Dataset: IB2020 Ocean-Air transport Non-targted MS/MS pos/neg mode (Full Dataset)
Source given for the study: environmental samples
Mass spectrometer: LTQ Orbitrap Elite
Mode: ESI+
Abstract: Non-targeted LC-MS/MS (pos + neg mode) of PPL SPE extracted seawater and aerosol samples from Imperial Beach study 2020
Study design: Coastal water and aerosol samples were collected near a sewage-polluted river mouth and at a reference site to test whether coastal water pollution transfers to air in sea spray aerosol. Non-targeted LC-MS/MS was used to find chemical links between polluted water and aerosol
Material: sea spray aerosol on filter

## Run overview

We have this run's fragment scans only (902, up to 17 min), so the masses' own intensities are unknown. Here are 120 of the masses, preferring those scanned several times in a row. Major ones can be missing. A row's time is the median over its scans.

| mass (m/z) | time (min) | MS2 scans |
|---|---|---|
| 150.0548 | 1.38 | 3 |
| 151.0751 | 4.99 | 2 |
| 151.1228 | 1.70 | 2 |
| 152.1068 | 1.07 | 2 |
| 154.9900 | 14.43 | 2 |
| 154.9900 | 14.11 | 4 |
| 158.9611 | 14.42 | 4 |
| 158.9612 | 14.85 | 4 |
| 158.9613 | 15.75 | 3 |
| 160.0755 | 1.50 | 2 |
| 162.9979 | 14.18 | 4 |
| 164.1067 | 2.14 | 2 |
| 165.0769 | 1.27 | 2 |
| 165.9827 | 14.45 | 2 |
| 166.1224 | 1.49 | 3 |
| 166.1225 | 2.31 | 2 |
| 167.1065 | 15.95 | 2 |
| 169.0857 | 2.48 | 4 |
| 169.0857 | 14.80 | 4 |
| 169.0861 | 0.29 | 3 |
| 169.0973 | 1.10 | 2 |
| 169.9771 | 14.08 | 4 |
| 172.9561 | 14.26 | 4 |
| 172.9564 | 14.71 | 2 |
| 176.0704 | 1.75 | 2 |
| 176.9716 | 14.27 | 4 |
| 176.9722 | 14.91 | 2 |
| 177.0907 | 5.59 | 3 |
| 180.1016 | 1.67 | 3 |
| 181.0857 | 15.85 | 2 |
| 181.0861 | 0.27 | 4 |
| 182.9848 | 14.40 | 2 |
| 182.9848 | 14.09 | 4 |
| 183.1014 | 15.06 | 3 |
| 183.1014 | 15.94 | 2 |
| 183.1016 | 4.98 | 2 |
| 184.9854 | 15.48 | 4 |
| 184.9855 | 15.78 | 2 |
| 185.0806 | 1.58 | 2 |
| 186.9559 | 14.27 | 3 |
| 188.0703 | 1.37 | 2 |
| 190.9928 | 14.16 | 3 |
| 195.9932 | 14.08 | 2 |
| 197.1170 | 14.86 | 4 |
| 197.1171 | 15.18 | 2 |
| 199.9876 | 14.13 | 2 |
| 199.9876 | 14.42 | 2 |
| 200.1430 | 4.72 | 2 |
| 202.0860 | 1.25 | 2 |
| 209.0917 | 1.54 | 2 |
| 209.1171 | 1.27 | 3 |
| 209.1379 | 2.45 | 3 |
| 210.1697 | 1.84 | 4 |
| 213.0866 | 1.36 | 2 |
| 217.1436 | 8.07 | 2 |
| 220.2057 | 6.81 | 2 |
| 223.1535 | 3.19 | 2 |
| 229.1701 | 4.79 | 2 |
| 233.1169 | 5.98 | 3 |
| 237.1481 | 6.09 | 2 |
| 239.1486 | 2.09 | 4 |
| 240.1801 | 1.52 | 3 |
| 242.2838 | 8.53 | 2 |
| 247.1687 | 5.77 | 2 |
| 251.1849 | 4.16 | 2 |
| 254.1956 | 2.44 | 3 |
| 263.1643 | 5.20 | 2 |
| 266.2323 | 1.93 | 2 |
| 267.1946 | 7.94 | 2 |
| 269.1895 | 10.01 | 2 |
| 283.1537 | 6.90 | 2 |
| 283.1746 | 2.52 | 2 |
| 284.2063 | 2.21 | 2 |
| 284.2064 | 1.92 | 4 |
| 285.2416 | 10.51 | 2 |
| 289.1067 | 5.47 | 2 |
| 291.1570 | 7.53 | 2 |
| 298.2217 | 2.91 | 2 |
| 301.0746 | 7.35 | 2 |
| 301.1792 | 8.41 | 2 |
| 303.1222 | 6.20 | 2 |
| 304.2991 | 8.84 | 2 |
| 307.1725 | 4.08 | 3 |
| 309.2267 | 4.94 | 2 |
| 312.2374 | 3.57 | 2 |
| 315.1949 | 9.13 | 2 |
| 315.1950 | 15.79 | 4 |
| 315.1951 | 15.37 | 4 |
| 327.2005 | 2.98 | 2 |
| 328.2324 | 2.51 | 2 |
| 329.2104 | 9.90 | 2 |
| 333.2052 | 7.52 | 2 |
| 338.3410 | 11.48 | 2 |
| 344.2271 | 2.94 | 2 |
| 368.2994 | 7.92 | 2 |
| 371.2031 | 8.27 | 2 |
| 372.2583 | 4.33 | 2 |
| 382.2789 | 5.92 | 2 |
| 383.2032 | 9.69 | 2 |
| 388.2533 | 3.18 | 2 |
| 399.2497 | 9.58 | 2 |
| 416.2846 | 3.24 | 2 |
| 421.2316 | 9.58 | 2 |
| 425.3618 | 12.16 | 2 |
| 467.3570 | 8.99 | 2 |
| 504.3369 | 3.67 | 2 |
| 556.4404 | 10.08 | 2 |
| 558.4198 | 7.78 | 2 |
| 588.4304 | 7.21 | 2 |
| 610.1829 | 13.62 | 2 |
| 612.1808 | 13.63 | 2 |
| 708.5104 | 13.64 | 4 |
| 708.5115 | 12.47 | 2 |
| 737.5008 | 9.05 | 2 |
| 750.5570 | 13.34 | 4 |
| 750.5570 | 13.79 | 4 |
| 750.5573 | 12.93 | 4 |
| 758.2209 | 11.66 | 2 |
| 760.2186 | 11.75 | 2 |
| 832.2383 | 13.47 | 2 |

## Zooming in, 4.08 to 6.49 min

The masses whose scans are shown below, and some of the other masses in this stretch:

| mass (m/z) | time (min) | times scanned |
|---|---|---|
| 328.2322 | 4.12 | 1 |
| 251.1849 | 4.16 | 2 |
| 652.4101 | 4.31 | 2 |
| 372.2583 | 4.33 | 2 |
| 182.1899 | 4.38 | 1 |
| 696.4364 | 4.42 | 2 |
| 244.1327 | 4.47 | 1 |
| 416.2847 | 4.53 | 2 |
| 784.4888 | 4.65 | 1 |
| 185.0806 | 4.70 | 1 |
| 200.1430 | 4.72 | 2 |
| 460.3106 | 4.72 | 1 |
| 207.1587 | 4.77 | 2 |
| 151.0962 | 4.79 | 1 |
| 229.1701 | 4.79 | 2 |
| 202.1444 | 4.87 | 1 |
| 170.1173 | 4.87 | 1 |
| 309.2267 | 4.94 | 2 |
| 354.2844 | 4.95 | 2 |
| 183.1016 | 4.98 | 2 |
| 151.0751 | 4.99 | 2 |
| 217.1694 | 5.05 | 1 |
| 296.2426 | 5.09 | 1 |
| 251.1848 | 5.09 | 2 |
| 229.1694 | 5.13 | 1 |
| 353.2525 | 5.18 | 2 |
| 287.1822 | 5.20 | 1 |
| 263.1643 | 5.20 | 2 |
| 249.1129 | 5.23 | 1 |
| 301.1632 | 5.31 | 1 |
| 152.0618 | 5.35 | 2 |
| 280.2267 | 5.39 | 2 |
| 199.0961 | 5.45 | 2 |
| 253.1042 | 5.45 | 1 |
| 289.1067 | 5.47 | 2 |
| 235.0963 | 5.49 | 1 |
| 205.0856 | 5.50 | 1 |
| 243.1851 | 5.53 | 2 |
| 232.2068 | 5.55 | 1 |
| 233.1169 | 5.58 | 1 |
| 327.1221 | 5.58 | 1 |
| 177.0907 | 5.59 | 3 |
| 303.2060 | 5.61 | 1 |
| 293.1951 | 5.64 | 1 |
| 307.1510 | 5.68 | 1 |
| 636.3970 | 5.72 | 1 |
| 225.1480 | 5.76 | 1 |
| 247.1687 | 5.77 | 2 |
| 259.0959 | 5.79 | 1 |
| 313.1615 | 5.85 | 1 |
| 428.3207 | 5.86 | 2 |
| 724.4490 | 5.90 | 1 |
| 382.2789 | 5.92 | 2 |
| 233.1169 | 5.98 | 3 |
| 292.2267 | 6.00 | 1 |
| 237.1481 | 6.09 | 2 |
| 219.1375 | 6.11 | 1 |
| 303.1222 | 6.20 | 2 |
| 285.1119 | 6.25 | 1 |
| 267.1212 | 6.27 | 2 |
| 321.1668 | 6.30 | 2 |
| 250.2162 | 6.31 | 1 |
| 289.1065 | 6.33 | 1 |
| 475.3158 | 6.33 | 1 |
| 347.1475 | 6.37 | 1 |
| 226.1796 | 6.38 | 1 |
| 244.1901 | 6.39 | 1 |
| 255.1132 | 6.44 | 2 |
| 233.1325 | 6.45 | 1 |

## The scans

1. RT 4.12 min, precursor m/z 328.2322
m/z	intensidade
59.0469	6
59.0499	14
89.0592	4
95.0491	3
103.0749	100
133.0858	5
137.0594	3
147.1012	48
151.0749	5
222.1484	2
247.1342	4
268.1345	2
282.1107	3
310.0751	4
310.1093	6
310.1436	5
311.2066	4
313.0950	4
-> Assigned ions: 151.0749 C9H11O2+, 147.1012 C7H15O3+, 103.0749 C5H11O2+, 59.0499 C3H7O+. Ion C14H34NO7+, likely [M+NH4]+ of C14H30O7; structure open. Estimated probability 0.94.
Chance of each structure for C14H30O7 [M+NH4]+: 0.32 COCCOCCOCCOCCOCCOCCOC | 0.06 COCCOCCOCCOCCCOCCOCCO | 0.05 OCCOCCOCCCOCCCOCCOCCO | 0.57 something else

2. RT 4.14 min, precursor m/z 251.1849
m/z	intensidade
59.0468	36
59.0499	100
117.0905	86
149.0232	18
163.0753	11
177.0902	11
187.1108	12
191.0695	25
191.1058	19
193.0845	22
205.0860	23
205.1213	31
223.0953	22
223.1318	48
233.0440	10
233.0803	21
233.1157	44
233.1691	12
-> Fragment formulas: 117.0905 C6H13O2+, 59.0499 C3H7O+. Ion C12H27O5+, likely [M+H]+ of C12H26O5; structure open.

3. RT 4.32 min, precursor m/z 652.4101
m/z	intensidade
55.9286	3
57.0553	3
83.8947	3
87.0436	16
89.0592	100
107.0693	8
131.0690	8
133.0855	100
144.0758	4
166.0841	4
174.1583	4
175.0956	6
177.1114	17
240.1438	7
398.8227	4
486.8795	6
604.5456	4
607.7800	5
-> Fragments: 177.1114 C8H17O4+, 133.0855 C6H13O3+, 89.0592 C4H9O2+, 87.0436 C4H7O2+. Likely HO-PEG14-OH, OCCOCCOCCOCCOCCOCCOCCOCCOCCOCCOCCOCCOCCOCCO (C28H58O15, [M+NH4]+). Estimated probability 0.84.
Chance of each structure for C28H58O15 [M+NH4]+: 0.84 HO-PEG14-OH, OCCOCCOCCOCCOCCOCCOCCOCCOCCOCCOCCOCCOCCOCCO | 0.16 something else

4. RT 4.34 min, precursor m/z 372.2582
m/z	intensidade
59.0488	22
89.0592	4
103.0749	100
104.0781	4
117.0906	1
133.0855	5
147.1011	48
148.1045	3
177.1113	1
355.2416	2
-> Fragment formulas: 147.1011 C7H15O3+, 133.0855 C6H13O3+, 103.0749 C5H11O2+, 59.0488 C3H7O+. Likely COCCOCCOCCOCCOCCOCCOCCOC (C16H34O8, [M+NH4]+). Estimated probability 0.79.
Chance of each structure for C16H34O8 [M+NH4]+: 0.79 COCCOCCOCCOCCOCCOCCOCCOC | 0.21 something else

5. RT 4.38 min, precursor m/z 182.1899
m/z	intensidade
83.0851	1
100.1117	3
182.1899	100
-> Peaks explained: 100.1117 C6H14N+, 83.0851 C6H11+. Composition C12H24N+; not identified further. Estimated probability 1.00.

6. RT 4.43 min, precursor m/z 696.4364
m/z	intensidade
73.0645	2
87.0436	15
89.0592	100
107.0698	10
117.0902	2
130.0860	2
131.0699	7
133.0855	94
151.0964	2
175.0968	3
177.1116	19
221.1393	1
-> Assigned ions: 133.0855 C6H13O3+, 89.0592 C4H9O2+. Likely HO-PEG15-OH, OCCOCCOCCOCCOCCOCCOCCOCCOCCOCCOCCOCCOCCOCCOCCO (C30H62O16, [M+NH4]+). Estimated probability 0.89.
Chance of each structure for C30H62O16 [M+NH4]+: 0.89 HO-PEG15-OH, OCCOCCOCCOCCOCCOCCOCCOCCOCCOCCOCCOCCOCCOCCOCCO | 0.11 something else

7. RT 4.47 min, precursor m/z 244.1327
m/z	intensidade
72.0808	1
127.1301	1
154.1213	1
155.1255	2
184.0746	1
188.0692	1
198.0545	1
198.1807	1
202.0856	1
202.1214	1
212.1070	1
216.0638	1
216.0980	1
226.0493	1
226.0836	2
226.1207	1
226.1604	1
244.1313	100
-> Assigned product ions: 212.1070 C14H14NO+, 202.1214 C13H16NO+, 202.0856 C12H12NO2+, 188.0692 C11H10NO2+, 72.0808 C4H10N+. Best ion formula, uncertain: C15H18NO2+.

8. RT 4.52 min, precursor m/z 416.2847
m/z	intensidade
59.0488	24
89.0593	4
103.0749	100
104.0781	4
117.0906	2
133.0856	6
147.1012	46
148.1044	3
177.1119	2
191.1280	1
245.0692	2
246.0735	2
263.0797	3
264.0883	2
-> Assigned product ions: 147.1012 C7H15O3+, 103.0749 C5H11O2+, 59.0488 C3H7O+. Likely COCCOCCOCCOCCOCCOCCOCCOCCOC (C18H38O9, [M+NH4]+). Estimated probability 0.78. Class: Organooxygen compounds.
Chance of each structure for C18H38O9 [M+NH4]+: 0.78 COCCOCCOCCOCCOCCOCCOCCOCCOC | 0.22 something else

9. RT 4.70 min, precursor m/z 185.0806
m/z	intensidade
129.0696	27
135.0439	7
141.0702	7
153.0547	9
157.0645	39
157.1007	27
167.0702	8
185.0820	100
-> Peaks explained: 167.0702 C9H11O3+, 153.0547 C8H9O3+, 135.0439 C8H7O2+. Best ion formula, uncertain: C9H13O4+.

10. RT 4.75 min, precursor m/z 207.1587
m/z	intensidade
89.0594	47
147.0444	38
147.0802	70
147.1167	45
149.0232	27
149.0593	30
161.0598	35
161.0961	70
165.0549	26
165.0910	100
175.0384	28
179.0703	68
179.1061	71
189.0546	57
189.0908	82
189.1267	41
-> Ion C10H23O4+, likely [M+H]+ of C10H22O4; structure open.

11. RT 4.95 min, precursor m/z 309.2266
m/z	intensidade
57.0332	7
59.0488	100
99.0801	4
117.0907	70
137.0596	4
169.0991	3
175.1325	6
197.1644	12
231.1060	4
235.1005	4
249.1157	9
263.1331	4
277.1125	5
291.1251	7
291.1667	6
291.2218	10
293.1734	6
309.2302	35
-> Ion C15H33O6+, likely [M+H]+ of C15H32O6; structure open. This scan alone may not settle the call. Estimated probability 0.87.

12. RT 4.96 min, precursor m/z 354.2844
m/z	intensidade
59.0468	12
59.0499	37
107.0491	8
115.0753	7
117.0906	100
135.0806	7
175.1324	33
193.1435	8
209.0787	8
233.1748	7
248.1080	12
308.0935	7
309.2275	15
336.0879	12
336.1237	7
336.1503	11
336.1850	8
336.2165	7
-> Ion C17H40NO6+, likely [M+NH4]+ of C17H36O6; structure open. This scan alone may not settle the call. Estimated probability 0.88.
Chance of each structure for C17H36O6 [M+NH4]+: 0.15 CCOCC(C)OCC(C)OCC(C)OCC(C)OCC(C)O | 0.11 CCOC(C)COC(C)COC(C)COC(C)COC(C)CO | 0.74 something else

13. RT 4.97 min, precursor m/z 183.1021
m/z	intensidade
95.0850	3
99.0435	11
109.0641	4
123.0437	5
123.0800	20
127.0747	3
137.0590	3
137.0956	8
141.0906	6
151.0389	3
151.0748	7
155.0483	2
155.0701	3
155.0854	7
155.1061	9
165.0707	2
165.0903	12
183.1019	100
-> Losses from the precursor: H2O to 165.0903, CO to 155.1061, CH2O2 to 137.0956, C2H4O2 to 123.0800. By mass alone: 155.1061 C9H15O2+, 155.0854 C12H11+, 137.0956 C9H13O+, 123.0800 C8H11O+, 99.0435 C5H7O2+.

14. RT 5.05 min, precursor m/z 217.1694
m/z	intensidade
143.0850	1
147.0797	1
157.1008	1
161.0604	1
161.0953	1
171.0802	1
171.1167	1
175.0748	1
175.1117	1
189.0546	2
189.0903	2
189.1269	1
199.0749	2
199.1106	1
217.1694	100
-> By mass alone: 171.1167 C13H15+, 157.1008 C12H13+, 143.0850 C11H11+.

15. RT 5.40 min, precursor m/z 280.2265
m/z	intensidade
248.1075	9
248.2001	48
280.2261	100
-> Ion C17H30NO2+, likely [M+H]+ of C17H29NO2; structure open. This scan alone may not settle the call. Estimated probability 0.71.

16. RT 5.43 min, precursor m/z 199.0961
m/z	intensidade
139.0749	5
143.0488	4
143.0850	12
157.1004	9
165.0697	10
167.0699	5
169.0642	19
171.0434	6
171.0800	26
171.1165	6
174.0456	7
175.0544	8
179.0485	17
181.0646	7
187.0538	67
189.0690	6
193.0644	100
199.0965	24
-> Composition C10H15O4+; not identified further. This scan alone may not settle the call.

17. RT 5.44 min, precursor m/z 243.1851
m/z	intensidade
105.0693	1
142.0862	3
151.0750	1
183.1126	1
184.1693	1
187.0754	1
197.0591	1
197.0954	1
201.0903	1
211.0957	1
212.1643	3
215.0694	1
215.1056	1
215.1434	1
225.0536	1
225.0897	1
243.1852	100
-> By mass alone: 105.0693 C8H9+.

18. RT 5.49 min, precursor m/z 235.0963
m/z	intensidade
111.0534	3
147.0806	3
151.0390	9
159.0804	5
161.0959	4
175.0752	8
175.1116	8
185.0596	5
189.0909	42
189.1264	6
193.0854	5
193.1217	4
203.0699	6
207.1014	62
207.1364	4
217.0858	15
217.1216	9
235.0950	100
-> Assigned ions: 207.1014 C12H15O3+, 189.0909 C12H13O2+. Composition C13H15O4+; not identified further. Estimated probability 1.00.

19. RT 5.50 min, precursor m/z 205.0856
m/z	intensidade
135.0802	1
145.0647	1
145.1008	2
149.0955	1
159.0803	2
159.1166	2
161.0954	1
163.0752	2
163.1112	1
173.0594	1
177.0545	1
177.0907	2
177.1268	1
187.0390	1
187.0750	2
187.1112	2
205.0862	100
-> Composition C12H13O3+; not identified further. Estimated probability 0.98.

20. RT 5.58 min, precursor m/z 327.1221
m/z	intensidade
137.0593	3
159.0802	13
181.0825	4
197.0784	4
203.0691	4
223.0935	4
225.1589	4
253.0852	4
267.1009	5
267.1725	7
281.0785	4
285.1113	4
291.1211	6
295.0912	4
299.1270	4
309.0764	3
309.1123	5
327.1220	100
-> Fragments: 267.1009 C17H15O3+, 159.0802 C11H11O+. Composition C19H19O5+; not identified further. Estimated probability 0.96.

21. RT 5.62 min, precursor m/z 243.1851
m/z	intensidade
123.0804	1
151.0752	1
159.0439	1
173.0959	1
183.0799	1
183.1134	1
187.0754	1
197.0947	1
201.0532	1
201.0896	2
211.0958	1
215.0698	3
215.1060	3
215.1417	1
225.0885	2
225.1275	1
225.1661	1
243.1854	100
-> No confident match or formula.

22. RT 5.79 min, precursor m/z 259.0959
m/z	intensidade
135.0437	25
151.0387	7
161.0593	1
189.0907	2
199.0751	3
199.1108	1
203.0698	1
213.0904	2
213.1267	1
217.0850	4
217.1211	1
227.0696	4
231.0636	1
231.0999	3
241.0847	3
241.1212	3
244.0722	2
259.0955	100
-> Composition C15H15O4+; not identified further. Estimated probability 1.00.

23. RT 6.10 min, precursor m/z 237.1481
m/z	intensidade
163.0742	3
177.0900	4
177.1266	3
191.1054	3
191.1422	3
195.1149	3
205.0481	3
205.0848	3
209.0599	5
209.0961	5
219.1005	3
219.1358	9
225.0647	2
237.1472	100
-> Fragment formulas: 191.1054 C12H15O2+, 177.1266 C12H17O+, 177.0900 C11H13O2+, 163.0742 C10H11O2+. Best ion formula, uncertain: C14H21O3+.

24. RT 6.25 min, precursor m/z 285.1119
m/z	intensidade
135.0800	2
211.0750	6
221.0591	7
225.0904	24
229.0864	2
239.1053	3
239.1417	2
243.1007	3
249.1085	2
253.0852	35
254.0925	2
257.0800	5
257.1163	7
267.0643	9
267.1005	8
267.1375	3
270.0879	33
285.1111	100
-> Assigned product ions: 267.1005 C17H15O3+, 257.1163 C16H17O3+, 253.0852 C16H13O3+, 225.0904 C15H13O2+. Ion C17H17O4+, likely [M+H]+ of C17H16O4; structure open. Estimated probability 0.72.

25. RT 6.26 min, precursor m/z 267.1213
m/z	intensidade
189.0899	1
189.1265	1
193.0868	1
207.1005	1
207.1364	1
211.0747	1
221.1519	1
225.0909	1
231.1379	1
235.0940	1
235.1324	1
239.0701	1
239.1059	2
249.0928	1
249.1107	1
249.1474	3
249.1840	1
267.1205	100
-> Losses from the precursor: H2O to 249.1107, CH4O to 235.0940, C2H4O2 to 207.1005.

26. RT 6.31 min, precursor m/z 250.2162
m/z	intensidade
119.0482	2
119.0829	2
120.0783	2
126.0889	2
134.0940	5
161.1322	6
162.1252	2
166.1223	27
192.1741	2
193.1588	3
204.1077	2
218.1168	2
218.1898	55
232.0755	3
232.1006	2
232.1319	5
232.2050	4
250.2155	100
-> Ion C16H28NO+, likely [M+H]+ of C16H27NO; structure open. Estimated probability 0.81.

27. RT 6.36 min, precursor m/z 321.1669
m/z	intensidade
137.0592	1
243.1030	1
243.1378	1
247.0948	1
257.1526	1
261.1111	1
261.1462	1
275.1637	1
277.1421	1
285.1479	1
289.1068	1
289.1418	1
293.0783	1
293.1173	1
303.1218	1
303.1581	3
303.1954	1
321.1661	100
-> Best ion formula, uncertain: C16H26NaO5+. This scan alone may not settle the call.

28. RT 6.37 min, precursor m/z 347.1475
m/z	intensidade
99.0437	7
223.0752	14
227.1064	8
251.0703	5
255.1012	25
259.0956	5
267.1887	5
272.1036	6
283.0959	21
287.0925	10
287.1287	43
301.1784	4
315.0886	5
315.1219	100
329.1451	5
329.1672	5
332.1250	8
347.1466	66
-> Fragments: 315.1219 C18H19O5+, 255.1012 C16H15O3+. Ion C19H23O6+, likely [M+H]+ of C19H22O6; structure open. Estimated probability 0.97.

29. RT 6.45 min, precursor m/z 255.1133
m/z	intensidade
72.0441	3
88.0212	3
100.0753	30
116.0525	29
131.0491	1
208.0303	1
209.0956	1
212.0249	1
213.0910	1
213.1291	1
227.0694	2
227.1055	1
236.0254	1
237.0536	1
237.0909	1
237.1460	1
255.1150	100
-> By mass alone: 100.0753 C5H10NO+, 72.0441 C3H6NO+.

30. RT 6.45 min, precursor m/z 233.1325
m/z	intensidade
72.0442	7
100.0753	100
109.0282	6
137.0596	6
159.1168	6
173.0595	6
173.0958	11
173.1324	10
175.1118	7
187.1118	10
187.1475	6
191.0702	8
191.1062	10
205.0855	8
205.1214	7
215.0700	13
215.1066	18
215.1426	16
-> Best ion formula, uncertain: C18H17+. Possibly formed in the source.

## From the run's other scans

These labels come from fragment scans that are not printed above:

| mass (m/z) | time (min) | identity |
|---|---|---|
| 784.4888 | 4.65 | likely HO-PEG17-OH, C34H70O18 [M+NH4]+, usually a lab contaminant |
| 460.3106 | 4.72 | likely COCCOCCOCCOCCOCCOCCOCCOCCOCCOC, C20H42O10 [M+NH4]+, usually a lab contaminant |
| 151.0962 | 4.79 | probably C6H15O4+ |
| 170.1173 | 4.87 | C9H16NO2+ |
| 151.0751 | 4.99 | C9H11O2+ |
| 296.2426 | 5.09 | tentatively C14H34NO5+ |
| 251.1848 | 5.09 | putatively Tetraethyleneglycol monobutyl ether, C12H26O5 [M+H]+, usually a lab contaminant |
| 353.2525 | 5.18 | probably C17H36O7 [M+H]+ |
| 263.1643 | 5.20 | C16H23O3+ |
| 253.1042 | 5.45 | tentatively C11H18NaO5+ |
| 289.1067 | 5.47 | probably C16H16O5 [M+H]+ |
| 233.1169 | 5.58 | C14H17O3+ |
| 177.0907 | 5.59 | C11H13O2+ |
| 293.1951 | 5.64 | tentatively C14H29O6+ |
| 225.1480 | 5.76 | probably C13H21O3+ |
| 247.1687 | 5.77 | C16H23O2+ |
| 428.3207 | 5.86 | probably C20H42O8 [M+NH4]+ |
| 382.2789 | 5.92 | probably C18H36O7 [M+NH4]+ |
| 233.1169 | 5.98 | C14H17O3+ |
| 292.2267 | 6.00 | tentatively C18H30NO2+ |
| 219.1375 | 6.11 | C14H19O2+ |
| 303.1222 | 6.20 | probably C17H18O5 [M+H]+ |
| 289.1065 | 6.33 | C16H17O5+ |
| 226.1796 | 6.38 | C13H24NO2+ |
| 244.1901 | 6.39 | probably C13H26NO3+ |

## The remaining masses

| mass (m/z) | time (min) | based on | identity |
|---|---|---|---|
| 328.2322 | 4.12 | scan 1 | probably C14H30O7 [M+NH4]+ |
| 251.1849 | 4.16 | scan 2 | probably C12H26O5 [M+H]+ |
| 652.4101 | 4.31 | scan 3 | likely HO-PEG14-OH, C28H58O15 [M+NH4]+, usually a lab contaminant |
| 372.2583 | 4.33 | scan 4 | likely COCCOCCOCCOCCOCCOCCOCCOC, C16H34O8 [M+NH4]+, usually a lab contaminant |
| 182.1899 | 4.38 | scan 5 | C12H24N+ |
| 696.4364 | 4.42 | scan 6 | likely HO-PEG15-OH, C30H62O16 [M+NH4]+, usually a lab contaminant |
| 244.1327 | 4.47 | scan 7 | tentatively C15H18NO2+ |
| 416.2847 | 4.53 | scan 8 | likely COCCOCCOCCOCCOCCOCCOCCOCCOC, C18H38O9 [M+NH4]+, usually a lab contaminant |
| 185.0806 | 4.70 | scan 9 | tentatively C9H13O4+ |
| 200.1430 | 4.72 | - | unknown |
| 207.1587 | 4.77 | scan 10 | probably C10H22O4 [M+H]+ |
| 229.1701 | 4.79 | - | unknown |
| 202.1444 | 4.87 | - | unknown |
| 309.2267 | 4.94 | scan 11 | probably C15H32O6 [M+H]+ |
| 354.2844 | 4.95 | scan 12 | probably C17H36O6 [M+NH4]+ |
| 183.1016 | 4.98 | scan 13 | unknown |
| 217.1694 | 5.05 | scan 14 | unknown |
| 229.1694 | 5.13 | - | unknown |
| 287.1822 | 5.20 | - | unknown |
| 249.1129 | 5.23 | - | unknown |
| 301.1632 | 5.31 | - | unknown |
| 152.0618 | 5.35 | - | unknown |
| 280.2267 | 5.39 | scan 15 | probably C17H29NO2 [M+H]+ |
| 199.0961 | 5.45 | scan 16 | probably C10H15O4+ |
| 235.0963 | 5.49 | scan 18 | C13H15O4+ |
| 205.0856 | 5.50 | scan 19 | C12H13O3+ |
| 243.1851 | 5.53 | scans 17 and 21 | unknown |
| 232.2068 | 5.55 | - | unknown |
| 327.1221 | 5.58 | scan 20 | C19H19O5+ |
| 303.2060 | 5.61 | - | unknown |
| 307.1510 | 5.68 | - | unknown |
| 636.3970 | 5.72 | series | likely an ethoxylated polymer, in a series with steps of C2H4O |
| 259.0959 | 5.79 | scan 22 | C15H15O4+ |
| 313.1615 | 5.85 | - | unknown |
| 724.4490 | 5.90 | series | likely an ethoxylated polymer, in a series with steps of C2H4O |
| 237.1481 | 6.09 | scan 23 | tentatively C14H21O3+ |
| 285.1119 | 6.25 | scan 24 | probably C17H16O4 [M+H]+ |
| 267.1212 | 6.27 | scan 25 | unknown |
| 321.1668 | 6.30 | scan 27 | tentatively C16H26NaO5+ |
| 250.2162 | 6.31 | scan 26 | probably C16H27NO [M+H]+ |
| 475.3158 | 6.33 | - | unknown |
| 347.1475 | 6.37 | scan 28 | probably C19H22O6 [M+H]+ |
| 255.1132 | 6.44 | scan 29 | unknown |
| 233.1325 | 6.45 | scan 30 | tentatively C18H17+ |